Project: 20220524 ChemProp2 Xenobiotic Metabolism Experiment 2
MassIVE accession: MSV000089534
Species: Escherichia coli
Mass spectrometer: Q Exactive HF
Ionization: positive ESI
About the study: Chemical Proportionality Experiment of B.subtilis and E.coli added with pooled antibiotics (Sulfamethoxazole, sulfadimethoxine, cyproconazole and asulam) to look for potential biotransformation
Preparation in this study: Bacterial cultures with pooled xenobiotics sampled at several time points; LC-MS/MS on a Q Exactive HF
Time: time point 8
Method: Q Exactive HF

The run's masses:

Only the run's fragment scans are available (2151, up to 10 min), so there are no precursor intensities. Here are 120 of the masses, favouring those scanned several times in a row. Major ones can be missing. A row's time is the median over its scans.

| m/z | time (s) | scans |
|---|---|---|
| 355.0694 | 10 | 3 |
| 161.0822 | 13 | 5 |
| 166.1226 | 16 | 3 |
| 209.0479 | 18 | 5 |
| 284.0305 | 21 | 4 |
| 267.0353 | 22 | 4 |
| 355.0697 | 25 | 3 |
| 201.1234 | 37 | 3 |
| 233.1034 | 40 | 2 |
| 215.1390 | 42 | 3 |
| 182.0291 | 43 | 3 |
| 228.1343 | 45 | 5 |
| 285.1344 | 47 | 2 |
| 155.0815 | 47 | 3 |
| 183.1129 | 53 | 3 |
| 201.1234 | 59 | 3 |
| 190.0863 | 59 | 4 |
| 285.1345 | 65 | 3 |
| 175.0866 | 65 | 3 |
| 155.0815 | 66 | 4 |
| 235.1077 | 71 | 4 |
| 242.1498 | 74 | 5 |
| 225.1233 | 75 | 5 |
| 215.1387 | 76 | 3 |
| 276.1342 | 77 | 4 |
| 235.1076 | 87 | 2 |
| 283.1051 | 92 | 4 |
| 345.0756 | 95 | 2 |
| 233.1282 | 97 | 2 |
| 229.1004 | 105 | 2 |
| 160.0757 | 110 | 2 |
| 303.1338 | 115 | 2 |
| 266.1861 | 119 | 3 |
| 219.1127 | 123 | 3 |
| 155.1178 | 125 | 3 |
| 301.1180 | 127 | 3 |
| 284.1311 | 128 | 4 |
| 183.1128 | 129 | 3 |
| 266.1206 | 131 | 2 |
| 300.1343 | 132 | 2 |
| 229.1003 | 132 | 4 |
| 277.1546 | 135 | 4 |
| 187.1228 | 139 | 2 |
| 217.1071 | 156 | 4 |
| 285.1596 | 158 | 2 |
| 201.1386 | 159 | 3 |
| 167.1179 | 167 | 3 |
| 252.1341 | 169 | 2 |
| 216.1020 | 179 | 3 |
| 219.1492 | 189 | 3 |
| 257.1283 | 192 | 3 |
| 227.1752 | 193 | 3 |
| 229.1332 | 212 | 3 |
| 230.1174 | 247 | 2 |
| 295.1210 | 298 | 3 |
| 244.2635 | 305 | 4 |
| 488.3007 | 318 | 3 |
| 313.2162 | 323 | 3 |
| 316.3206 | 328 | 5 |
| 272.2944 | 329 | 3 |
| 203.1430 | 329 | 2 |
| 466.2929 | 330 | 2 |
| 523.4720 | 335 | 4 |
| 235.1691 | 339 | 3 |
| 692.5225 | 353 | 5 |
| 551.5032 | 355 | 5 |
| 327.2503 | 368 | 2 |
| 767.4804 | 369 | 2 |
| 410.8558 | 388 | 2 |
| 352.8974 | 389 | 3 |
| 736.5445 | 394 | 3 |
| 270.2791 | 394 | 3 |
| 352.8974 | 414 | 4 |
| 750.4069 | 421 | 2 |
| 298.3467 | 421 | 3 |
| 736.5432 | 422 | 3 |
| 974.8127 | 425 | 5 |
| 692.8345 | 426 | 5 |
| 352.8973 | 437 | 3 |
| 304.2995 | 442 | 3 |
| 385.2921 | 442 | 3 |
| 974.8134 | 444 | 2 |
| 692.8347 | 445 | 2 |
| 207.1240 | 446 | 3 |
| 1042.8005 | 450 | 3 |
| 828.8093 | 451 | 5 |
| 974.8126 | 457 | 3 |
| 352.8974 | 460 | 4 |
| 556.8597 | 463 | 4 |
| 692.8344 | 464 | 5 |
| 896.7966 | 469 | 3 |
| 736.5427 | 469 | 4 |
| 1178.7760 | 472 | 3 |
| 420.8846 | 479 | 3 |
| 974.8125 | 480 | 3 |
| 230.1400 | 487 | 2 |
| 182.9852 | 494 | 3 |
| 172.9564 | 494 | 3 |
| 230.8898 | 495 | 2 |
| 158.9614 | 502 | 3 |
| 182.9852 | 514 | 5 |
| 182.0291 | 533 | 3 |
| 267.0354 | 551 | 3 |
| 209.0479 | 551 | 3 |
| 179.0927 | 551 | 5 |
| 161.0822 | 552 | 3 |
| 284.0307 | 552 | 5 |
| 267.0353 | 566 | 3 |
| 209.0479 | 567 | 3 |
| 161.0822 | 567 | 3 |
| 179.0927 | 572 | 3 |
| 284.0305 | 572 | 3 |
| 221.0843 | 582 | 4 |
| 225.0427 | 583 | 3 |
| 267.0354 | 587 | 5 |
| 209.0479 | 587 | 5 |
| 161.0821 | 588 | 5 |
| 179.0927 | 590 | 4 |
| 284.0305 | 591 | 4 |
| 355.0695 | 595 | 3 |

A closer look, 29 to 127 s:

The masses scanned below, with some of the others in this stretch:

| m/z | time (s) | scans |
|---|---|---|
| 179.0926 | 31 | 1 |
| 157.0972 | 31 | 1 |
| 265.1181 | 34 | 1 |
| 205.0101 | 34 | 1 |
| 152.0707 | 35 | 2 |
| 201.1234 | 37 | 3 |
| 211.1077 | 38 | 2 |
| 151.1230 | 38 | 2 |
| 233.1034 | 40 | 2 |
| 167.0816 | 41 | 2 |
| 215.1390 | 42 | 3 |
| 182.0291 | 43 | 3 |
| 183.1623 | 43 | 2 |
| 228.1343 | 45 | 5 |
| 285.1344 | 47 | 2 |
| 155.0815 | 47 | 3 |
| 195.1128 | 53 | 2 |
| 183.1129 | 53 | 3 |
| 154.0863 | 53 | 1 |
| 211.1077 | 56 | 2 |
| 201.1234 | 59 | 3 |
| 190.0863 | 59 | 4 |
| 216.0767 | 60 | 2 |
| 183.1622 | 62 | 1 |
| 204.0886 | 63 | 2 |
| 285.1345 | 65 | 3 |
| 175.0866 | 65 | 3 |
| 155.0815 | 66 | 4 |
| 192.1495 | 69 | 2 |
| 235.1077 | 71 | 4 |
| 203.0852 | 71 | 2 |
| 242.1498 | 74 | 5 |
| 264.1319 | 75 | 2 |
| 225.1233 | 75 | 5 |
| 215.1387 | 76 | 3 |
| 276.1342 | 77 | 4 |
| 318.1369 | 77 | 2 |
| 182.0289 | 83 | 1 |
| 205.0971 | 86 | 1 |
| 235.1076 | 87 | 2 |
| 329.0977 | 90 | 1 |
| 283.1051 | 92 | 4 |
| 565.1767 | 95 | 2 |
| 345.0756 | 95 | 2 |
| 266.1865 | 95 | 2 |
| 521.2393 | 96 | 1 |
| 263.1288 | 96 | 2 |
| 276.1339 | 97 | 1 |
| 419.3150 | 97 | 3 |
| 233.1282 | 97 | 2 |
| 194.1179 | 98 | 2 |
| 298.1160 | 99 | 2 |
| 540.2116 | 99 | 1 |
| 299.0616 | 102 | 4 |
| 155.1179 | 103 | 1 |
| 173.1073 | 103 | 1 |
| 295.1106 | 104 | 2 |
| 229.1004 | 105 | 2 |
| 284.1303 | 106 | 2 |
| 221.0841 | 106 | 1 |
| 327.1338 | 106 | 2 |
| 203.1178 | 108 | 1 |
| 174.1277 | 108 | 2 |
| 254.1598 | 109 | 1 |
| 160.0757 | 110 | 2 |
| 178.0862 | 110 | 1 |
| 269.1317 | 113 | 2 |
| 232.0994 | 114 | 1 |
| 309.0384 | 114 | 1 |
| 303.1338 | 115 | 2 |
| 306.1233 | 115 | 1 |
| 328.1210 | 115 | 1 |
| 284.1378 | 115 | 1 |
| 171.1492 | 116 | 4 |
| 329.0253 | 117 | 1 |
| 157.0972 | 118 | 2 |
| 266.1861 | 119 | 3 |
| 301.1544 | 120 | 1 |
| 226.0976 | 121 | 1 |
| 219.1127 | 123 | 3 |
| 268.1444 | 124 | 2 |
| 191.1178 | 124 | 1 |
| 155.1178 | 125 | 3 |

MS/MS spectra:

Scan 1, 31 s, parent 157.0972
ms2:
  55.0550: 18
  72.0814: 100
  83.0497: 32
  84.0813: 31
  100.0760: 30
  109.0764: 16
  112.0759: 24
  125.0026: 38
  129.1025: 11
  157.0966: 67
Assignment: Ion C7H13N2O2+, likely [M+H]+ of C7H12N2O2; structure open. Class: Carboxylic acids and derivatives.
Candidates for C7H12N2O2 [M+H]+, with the chance of each: CC(C)C1NC(=O)CNC1=O 0.09; 3-propylpiperazine-2,5-dione, CCCC1NC(=O)CNC1=O 0.04; none of these 0.87
Annotated peaks: 55.0550 C4H7+; 72.0814 C4H10N+; 83.0497 C5H7O+; 84.0813 C5H10N+; 100.0760 C5H10NO+; 109.0764 C6H9N2+; 112.0759 C6H10NO+; 129.1025 C6H13N2O+; 157.0966 C7H13N2O2+ precursor

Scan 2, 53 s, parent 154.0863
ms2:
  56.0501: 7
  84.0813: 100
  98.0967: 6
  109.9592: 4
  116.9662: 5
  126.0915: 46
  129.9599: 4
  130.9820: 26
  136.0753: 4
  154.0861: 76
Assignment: Composition C8H12NO2+; not identified further.
Annotated peaks: 56.0501 C3H6N+; 84.0813 C5H10N+; 98.0967 C6H12N+; 126.0915 C7H12NO+; 136.0753 C8H10NO+; 154.0861 C8H12NO2+ precursor

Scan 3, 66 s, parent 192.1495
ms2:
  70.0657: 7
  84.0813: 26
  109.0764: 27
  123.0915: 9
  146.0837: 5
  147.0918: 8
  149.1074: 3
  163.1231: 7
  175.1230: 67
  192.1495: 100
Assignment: Ion C11H18N3+, likely [M+H]+ of C11H17N3; structure open.
Annotated peaks: 70.0657 C4H8N+; 84.0813 C5H10N+; 109.0764 C6H9N2+; 123.0915 C7H11N2+; 147.0918 C9H11N2+; 163.1231 C10H15N2+; 175.1230 C11H15N2+; 192.1495 C11H18N3+ precursor

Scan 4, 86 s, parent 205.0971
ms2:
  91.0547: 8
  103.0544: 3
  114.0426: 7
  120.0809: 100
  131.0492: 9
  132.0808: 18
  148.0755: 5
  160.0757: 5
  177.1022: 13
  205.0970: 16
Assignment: Composition C11H13N2O2+; not identified further. Class: Carboxylic acids and derivatives.
Annotated peaks: 91.0547 C7H7+; 120.0809 C8H10N+; 131.0492 C9H7O+; 132.0808 C9H10N+; 148.0755 C9H10NO+; 160.0757 C10H10NO+; 177.1022 C10H13N2O+; 205.0970 C11H13N2O2+ precursor

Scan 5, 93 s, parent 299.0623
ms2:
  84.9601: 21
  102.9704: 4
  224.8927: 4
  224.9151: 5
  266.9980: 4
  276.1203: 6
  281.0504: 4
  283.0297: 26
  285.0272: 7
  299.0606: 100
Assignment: Reads as metal adduct ion. A better scan would help confirm this.

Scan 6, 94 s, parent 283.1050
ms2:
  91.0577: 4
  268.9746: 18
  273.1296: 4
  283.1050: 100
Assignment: Composition C14H16N2NaO3+; not identified further. Another ion of the same compound would help confirm this.

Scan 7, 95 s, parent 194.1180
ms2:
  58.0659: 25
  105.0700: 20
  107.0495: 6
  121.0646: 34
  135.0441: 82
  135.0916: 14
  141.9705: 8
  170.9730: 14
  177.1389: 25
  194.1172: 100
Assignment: Ion C11H16NO2+, likely [M+H]+ of C11H15NO2; structure open.
Annotated peaks: 58.0659 C3H8N+; 105.0700 C8H9+; 107.0495 C7H7O+; 121.0646 C8H9O+; 135.0441 C8H7O2+; 194.1172 C11H16NO2+ precursor

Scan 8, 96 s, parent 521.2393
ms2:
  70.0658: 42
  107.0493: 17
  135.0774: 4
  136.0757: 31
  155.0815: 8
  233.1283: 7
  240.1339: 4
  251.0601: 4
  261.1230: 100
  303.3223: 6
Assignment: Composition C28H33N4O6+; not identified further. Class: Carboxylic acids and derivatives.
Annotated peaks: 70.0658 C4H8N+; 107.0493 C7H7O+; 135.0774 C4H11N2O3+; 136.0757 C8H10NO+; 155.0815 C7H11N2O2+; 233.1283 C13H17N2O2+; 261.1230 C14H17N2O3+

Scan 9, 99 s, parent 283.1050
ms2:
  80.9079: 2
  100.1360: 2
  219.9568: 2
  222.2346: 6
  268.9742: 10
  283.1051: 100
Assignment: Composition C14H16N2NaO3+; not identified further. Another ion of the same compound would help confirm this.

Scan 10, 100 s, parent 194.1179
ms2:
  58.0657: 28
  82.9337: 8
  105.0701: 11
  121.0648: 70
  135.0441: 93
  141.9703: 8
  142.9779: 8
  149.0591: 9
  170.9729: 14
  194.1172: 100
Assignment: Ion C11H16NO2+, likely [M+H]+ of C11H15NO2; structure open.
Annotated peaks: 58.0657 C3H8N+; 105.0701 C8H9+; 121.0648 C8H9O+; 135.0441 C8H7O2+; 149.0591 C9H9O2+; 194.1172 C11H16NO2+ precursor

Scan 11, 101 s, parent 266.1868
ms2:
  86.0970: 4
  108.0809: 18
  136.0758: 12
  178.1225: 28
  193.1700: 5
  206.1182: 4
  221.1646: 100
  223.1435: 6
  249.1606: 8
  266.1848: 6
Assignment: Tentative composition C14H24N3O2+.
Annotated peaks: 86.0970 C5H12N+; 108.0809 C7H10N+; 136.0758 C8H10NO+; 178.1225 C11H16NO+; 193.1700 C12H21N2+; 206.1182 C12H16NO2+; 221.1646 C13H21N2O+; 223.1435 C12H19N2O2+; 249.1606 C14H21N2O2+; 266.1848 C14H24N3O2+ precursor

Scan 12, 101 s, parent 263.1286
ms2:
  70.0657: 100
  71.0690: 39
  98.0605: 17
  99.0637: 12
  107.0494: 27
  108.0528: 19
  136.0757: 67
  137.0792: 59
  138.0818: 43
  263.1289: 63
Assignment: By mass alone: 107.0494 C7H7O+, 98.0605 C5H8NO+.

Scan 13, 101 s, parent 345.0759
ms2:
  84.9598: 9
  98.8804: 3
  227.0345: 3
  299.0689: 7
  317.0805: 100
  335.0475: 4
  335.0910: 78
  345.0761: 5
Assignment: Tentative composition C21H13O5+.
Annotated peaks: 317.0805 C20H13O4+; 345.0761 C21H13O5+ precursor

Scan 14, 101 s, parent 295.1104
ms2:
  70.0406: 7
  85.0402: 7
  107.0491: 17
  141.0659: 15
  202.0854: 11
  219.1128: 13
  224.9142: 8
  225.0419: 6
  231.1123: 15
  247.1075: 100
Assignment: [M+H]+ of C14H18N2O3S; probably CSCCC1NC(=O)C(Cc2ccc(O)cc2)NC1=O or a near isomer. Class: Carboxylic acids and derivatives.
Annotated peaks: 85.0402 C3H5N2O+; 107.0491 C7H7O+; 141.0659 C6H9N2O2+; 202.0854 C12H12NO2+; 219.1128 C12H15N2O2+; 231.1123 C13H15N2O2+; 247.1075 C13H15N2O3+

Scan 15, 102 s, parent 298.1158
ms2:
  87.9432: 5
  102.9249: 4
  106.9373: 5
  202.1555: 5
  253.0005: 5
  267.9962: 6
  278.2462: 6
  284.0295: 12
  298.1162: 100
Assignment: Composition C14H17N3NaO3+; not identified further. Another ion of the same compound would help confirm this.

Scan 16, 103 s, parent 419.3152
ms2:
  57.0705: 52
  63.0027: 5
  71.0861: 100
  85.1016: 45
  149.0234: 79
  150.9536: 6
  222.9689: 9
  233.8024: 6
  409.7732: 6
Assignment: Ion C26H43O4+, likely [M+H]+ of C26H42O4; structure open. Class: Benzene and substituted derivatives.
Annotated peaks: 57.0705 C4H9+; 71.0861 C5H11+; 85.1016 C6H13+; 149.0234 C8H5O3+

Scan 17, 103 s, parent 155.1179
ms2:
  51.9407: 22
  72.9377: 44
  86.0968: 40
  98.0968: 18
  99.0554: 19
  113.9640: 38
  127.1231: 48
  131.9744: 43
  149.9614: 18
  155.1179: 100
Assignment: Composition C8H15N2O+; not identified further. A better scan would help confirm this.

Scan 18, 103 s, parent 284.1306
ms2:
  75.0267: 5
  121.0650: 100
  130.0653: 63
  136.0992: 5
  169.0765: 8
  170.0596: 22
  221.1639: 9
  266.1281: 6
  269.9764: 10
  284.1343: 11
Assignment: By mass alone: 121.0650 C8H9O+. Formula candidates: C14H22NO3S+ 0.11.

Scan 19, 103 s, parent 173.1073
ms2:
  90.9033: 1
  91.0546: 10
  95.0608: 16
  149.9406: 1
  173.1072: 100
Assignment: Composition C11H13N2+; not identified further.
Annotated peaks: 91.0546 C7H7+; 95.0608 C5H7N2+; 173.1072 C11H13N2+ precursor

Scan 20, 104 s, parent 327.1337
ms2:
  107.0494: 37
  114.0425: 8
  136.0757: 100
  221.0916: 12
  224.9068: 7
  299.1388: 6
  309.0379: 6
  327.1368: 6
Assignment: [M+H]+ of C18H18N2O4; probably O=C1NC(Cc2ccc(O)cc2)C(=O)NC1Cc1ccc(O)cc1 or a near isomer. Class: Carboxylic acids and derivatives.
Annotated peaks: 107.0494 C7H7O+; 136.0757 C8H10NO+; 221.0916 C11H13N2O3+; 299.1388 C17H19N2O3+; 327.1368 C18H19N2O4+ precursor

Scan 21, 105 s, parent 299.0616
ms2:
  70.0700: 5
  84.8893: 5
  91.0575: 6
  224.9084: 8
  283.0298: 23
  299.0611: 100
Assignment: Tentative composition C12H16N2O3PS+.
Annotated peaks: 91.0575 C4H11S+; 283.0298 C11H12N2O3PS+; 299.0611 C12H16N2O3PS+ precursor

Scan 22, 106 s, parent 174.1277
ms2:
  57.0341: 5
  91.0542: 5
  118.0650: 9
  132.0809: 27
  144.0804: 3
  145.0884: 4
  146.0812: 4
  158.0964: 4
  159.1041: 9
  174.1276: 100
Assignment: [M+H]+ of C12H15N, probably 2,2,4-Trimethyl-1,2-dihydroquinoline, CC1=CC(C)(C)Nc2ccccc21.
Candidates for C12H15N [M+H]+, with the chance of each: 2,2,4-Trimethyl-1,2-dihydroquinoline, CC1=CC(C)(C)Nc2ccccc21 0.74; none of these 0.26
Annotated peaks: 91.0542 C7H7+; 118.0650 C8H8N+; 132.0809 C9H10N+; 144.0804 C10H10N+; 145.0884 C10H11N+•; 158.0964 C11H12N+; 159.1041 C11H13N+•; 174.1276 C12H16N+ precursor

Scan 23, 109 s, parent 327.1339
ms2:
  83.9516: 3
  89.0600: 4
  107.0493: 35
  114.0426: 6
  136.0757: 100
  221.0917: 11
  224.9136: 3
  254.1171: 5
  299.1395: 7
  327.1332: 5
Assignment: [M+H]+ of C18H18N2O4; probably O=C1NC(Cc2ccc(O)cc2)C(=O)NC1Cc1ccc(O)cc1 or a near isomer. Class: Carboxylic acids and derivatives.
Annotated peaks: 107.0493 C7H7O+; 136.0757 C8H10NO+; 221.0917 C11H13N2O3+; 254.1171 C16H16NO2+; 299.1395 C17H19N2O3+; 327.1332 C18H19N2O4+ precursor

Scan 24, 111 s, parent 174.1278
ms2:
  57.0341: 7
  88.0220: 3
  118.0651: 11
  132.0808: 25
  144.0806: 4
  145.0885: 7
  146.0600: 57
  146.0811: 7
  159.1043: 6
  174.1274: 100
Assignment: Composition C12H16N+; not identified further. A better scan would help confirm this.

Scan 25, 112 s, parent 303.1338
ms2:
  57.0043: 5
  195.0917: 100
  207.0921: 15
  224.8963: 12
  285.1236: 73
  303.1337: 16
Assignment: Tentatively Aspergillspin B, OCC(O)C(O)CC(O)c1nccc2c1[nH]c1ccccc12 (C16H18N2O4, [M+H]+).
Candidates for C16H18N2O4 [M+H]+, with the chance of each: Aspergillspin B, OCC(O)C(O)CC(O)c1nccc2c1[nH]c1ccccc12 0.54; none of these 0.46
Annotated peaks: 195.0917 C13H11N2+; 207.0921 C14H11N2+; 285.1236 C16H17N2O3+; 303.1337 C16H19N2O4+ precursor

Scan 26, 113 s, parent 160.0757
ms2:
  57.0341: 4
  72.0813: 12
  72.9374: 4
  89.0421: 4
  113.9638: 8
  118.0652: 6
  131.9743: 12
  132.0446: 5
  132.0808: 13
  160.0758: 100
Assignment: Composition C10H10NO+; not identified further.

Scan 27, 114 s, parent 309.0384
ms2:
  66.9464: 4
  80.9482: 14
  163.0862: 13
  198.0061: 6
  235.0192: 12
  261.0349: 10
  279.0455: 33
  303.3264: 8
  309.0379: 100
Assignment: Losses from the precursor: CH4S to 261.0349.

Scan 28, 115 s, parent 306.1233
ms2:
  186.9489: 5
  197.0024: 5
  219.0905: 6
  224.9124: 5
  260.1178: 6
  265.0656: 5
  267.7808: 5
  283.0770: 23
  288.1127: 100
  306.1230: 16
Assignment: Losses from the precursor: H2O to 288.1127. Formula candidates: C18H16N3O2+ 0.59. If right, neutral C18H15N3O2, [M+H]+. Assuming C18H16N3O2+: assigned ions: 288.1127 C18H14N3O+, 260.1178 C17H14N3+.

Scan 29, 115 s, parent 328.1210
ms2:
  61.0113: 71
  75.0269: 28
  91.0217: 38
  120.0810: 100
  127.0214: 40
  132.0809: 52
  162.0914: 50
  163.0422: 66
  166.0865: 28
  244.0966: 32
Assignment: Ion C15H22NO5S+, likely [M+H]+ of C15H21NO5S; structure open. Class: Carboxylic acids and derivatives.
Annotated peaks: 61.0113 C2H5S+; 75.0269 C3H7S+; 91.0217 C3H7OS+; 120.0810 C8H10N+; 127.0214 C6H7OS+; 132.0809 C9H10N+; 162.0914 C10H12NO+; 163.0422 C6H11O3S+; 166.0865 C9H12NO2+; 244.0966 C14H14NO3+

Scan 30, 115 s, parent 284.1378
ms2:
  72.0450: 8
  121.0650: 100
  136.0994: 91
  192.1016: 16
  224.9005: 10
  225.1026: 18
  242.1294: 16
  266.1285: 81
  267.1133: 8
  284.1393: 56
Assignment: Tentative composition C16H18N3O2+.
Annotated peaks: 72.0450 C3H6NO+; 121.0650 C8H9O+; 136.0994 C8H12N2+•; 192.1016 C11H14NO2+; 225.1026 C14H13N2O+; 242.1294 C14H16N3O+; 266.1285 C16H16N3O+; 267.1133 C16H15N2O2+; 284.1393 C16H18N3O2+ precursor

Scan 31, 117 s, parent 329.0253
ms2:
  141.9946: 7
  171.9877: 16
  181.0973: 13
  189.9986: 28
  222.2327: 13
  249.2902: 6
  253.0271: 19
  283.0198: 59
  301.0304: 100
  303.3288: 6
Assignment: Losses from the precursor: CO to 301.0304, CH2O2 to 283.0198. Formula candidates: C11H9N2O10+ 0.79. If right, neutral C11H8N2O10, [M+H]+. Assuming C11H9N2O10+: assigned ions: 301.0304 C10H9N2O9+, 283.0198 C10H7N2O8+, 189.9986 C5H4NO7+.

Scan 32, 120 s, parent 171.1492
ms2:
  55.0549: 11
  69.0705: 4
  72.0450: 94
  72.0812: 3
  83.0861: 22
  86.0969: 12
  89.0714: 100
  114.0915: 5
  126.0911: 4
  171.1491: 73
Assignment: Ion C9H19N2O+, likely [M+H]+ of C9H18N2O; structure open.
Candidates for C9H18N2O [M+H]+, with the chance of each: 3-Cyclohexyl-1,1-dimethylurea, CN(C)C(=O)NC1CCCCC1 0.38; none of these 0.62
Annotated peaks: 55.0549 C4H7+; 72.0450 C3H6NO+; 83.0861 C6H11+; 86.0969 C5H12N+; 89.0714 C3H9N2O+; 114.0915 C6H12NO+; 171.1491 C9H19N2O+ precursor

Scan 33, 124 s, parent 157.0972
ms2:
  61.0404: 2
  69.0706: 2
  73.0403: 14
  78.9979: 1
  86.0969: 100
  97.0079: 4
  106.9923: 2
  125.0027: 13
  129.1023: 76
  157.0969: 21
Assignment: Ion C7H13N2O2+, likely [M+H]+ of C7H12N2O2; structure open.
Candidates, with the chance of each: 5-isobutylhydantoin, CC(C)CC1NC(=O)NC1=O as [M+H]+ 0.14; 5-butan-2-ylimidazolidine-2,4-dione, CCC(C)C1NC(=O)NC1=O as [M+H]+ 0.05; CC(C)CC(NC(N)=O)C(=O)O as [M+H-H2O]+ 0.04; none of these 0.77
Annotated peaks: 73.0403 C2H5N2O+; 86.0969 C5H12N+; 129.1023 C6H13N2O+; 157.0969 C7H13N2O2+ precursor

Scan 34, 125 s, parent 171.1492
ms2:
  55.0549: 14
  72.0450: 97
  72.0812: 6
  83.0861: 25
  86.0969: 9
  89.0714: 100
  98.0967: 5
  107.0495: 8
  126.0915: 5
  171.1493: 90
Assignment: Ion C9H19N2O+, likely [M+H]+ of C9H18N2O; structure open.
Candidates for C9H18N2O [M+H]+, with the chance of each: 3-Cyclohexyl-1,1-dimethylurea, CN(C)C(=O)NC1CCCCC1 0.38; none of these 0.62
Annotated peaks: 55.0549 C4H7+; 72.0450 C3H6NO+; 72.0812 C4H10N+; 83.0861 C6H11+; 86.0969 C5H12N+; 89.0714 C3H9N2O+; 98.0967 C6H12N+; 126.0915 C7H12NO+; 171.1493 C9H19N2O+ precursor

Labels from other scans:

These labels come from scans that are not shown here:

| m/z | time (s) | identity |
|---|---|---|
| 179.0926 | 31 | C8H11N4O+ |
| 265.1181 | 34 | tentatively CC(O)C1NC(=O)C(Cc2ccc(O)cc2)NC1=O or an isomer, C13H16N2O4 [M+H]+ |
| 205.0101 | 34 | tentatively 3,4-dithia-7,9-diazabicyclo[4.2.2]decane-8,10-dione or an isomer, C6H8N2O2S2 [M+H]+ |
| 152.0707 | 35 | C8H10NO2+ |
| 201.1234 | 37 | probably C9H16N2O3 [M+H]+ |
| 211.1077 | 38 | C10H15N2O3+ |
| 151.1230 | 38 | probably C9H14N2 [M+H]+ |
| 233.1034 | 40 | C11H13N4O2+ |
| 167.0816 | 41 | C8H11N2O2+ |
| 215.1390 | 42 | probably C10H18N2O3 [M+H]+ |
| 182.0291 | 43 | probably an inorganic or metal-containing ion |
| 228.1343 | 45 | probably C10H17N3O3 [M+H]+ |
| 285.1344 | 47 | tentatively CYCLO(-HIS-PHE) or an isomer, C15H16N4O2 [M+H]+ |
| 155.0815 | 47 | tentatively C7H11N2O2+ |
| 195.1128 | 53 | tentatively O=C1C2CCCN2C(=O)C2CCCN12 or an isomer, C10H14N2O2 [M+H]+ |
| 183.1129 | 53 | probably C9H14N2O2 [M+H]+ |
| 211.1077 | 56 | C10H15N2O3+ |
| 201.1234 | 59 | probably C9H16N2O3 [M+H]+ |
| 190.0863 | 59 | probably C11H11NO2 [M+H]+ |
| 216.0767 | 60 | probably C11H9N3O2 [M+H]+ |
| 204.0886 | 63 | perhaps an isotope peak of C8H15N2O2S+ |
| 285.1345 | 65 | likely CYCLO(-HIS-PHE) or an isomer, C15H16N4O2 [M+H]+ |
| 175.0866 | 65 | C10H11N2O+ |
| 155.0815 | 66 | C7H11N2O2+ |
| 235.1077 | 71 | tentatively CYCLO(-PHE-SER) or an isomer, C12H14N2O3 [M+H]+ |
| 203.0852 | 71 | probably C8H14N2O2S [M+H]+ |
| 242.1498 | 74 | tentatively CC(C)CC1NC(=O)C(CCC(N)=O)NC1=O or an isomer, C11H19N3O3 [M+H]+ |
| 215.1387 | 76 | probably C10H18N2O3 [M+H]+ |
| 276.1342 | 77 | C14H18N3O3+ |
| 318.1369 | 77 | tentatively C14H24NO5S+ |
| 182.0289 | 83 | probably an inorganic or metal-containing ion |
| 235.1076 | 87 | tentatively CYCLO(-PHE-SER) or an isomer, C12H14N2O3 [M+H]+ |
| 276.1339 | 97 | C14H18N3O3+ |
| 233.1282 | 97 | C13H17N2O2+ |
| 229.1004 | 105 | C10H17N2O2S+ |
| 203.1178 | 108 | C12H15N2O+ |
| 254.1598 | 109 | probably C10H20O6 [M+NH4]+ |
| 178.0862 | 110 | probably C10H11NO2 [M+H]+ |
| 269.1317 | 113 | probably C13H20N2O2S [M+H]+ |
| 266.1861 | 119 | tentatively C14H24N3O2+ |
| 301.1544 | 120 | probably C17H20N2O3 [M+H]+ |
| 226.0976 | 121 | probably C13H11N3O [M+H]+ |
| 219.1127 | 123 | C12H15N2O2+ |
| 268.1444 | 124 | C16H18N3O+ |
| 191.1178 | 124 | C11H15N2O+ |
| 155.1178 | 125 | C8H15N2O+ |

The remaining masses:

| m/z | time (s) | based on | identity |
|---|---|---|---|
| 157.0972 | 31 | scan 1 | probably C7H12N2O2 [M+H]+ |
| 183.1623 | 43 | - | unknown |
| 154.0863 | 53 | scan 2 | C8H12NO2+ |
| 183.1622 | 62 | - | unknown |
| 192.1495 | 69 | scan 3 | probably C11H17N3 [M+H]+ |
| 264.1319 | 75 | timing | probably [M+Na]+ of the molecule that gives 242.1498 (tentatively CC(C)CC1NC(=O)C(CCC(N)=O)NC1=O or an isomer) |
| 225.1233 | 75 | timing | probably [M+H-NH3]+ of the molecule that gives 242.1498 (tentatively CC(C)CC1NC(=O)C(CCC(N)=O)NC1=O or an isomer) |
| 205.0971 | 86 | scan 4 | C11H13N2O2+ |
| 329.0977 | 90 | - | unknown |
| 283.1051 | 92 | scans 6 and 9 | probably C14H16N2NaO3+ |
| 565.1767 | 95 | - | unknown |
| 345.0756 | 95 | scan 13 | tentatively C21H13O5+ |
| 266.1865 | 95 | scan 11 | tentatively C14H24N3O2+ |
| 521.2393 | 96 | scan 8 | C28H33N4O6+ |
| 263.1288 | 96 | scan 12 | unknown |
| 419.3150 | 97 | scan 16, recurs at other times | probably C26H42O4 [M+H]+ (perhaps background, or a peak's tail) |
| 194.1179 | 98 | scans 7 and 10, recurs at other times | probably C11H15NO2 [M+H]+ (perhaps background, or a peak's tail) |
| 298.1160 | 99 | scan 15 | probably C14H17N3NaO3+ |
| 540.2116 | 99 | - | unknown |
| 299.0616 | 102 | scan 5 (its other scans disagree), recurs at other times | probably a metal adduct ion (perhaps background, or a peak's tail) |
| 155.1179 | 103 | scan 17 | probably C8H15N2O+ |
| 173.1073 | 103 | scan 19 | C11H13N2+ |
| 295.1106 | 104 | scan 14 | likely CSCCC1NC(=O)C(Cc2ccc(O)cc2)NC1=O or an isomer, C14H18N2O3S [M+H]+ |
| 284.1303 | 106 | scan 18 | unknown |
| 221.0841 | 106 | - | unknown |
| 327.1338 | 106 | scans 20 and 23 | likely O=C1NC(Cc2ccc(O)cc2)C(=O)NC1Cc1ccc(O)cc1 or an isomer, C18H18N2O4 [M+H]+ |
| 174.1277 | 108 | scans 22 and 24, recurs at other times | likely 2,2,4-Trimethyl-1,2-dihydroquinoline, C12H15N [M+H]+, usually a lab contaminant (perhaps background, or a peak's tail) |
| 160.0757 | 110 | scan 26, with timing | probably [M+H-H2O]+ of the molecule that gives 178.0862 (C10H11NO2) |
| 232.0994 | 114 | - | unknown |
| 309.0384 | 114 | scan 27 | unknown |
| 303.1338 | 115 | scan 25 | tentatively Aspergillspin B, C16H18N2O4 [M+H]+ |
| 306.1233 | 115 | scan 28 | unknown |
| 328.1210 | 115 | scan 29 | probably C15H21NO5S [M+H]+ |
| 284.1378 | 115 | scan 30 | tentatively C16H18N3O2+ |
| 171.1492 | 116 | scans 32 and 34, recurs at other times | probably C9H18N2O [M+H]+ (perhaps background, or a peak's tail) |
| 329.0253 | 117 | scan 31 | unknown |
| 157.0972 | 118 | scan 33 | probably C7H12N2O2 [M+H]+ |

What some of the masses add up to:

- At 74 s, 3 masses probably come from one molecule, tentatively CC(C)CC1NC(=O)C(CCC(N)=O)NC1=O or an isomer (C11H19N3O3): 242.1498 [M+H]+, 264.1319 [M+Na]+ and 225.1233 [M+H-NH3]+.
- At 110 s, 2 masses probably come from one molecule, C10H11NO2: 178.0862 [M+H]+ and 160.0757 [M+H-H2O]+.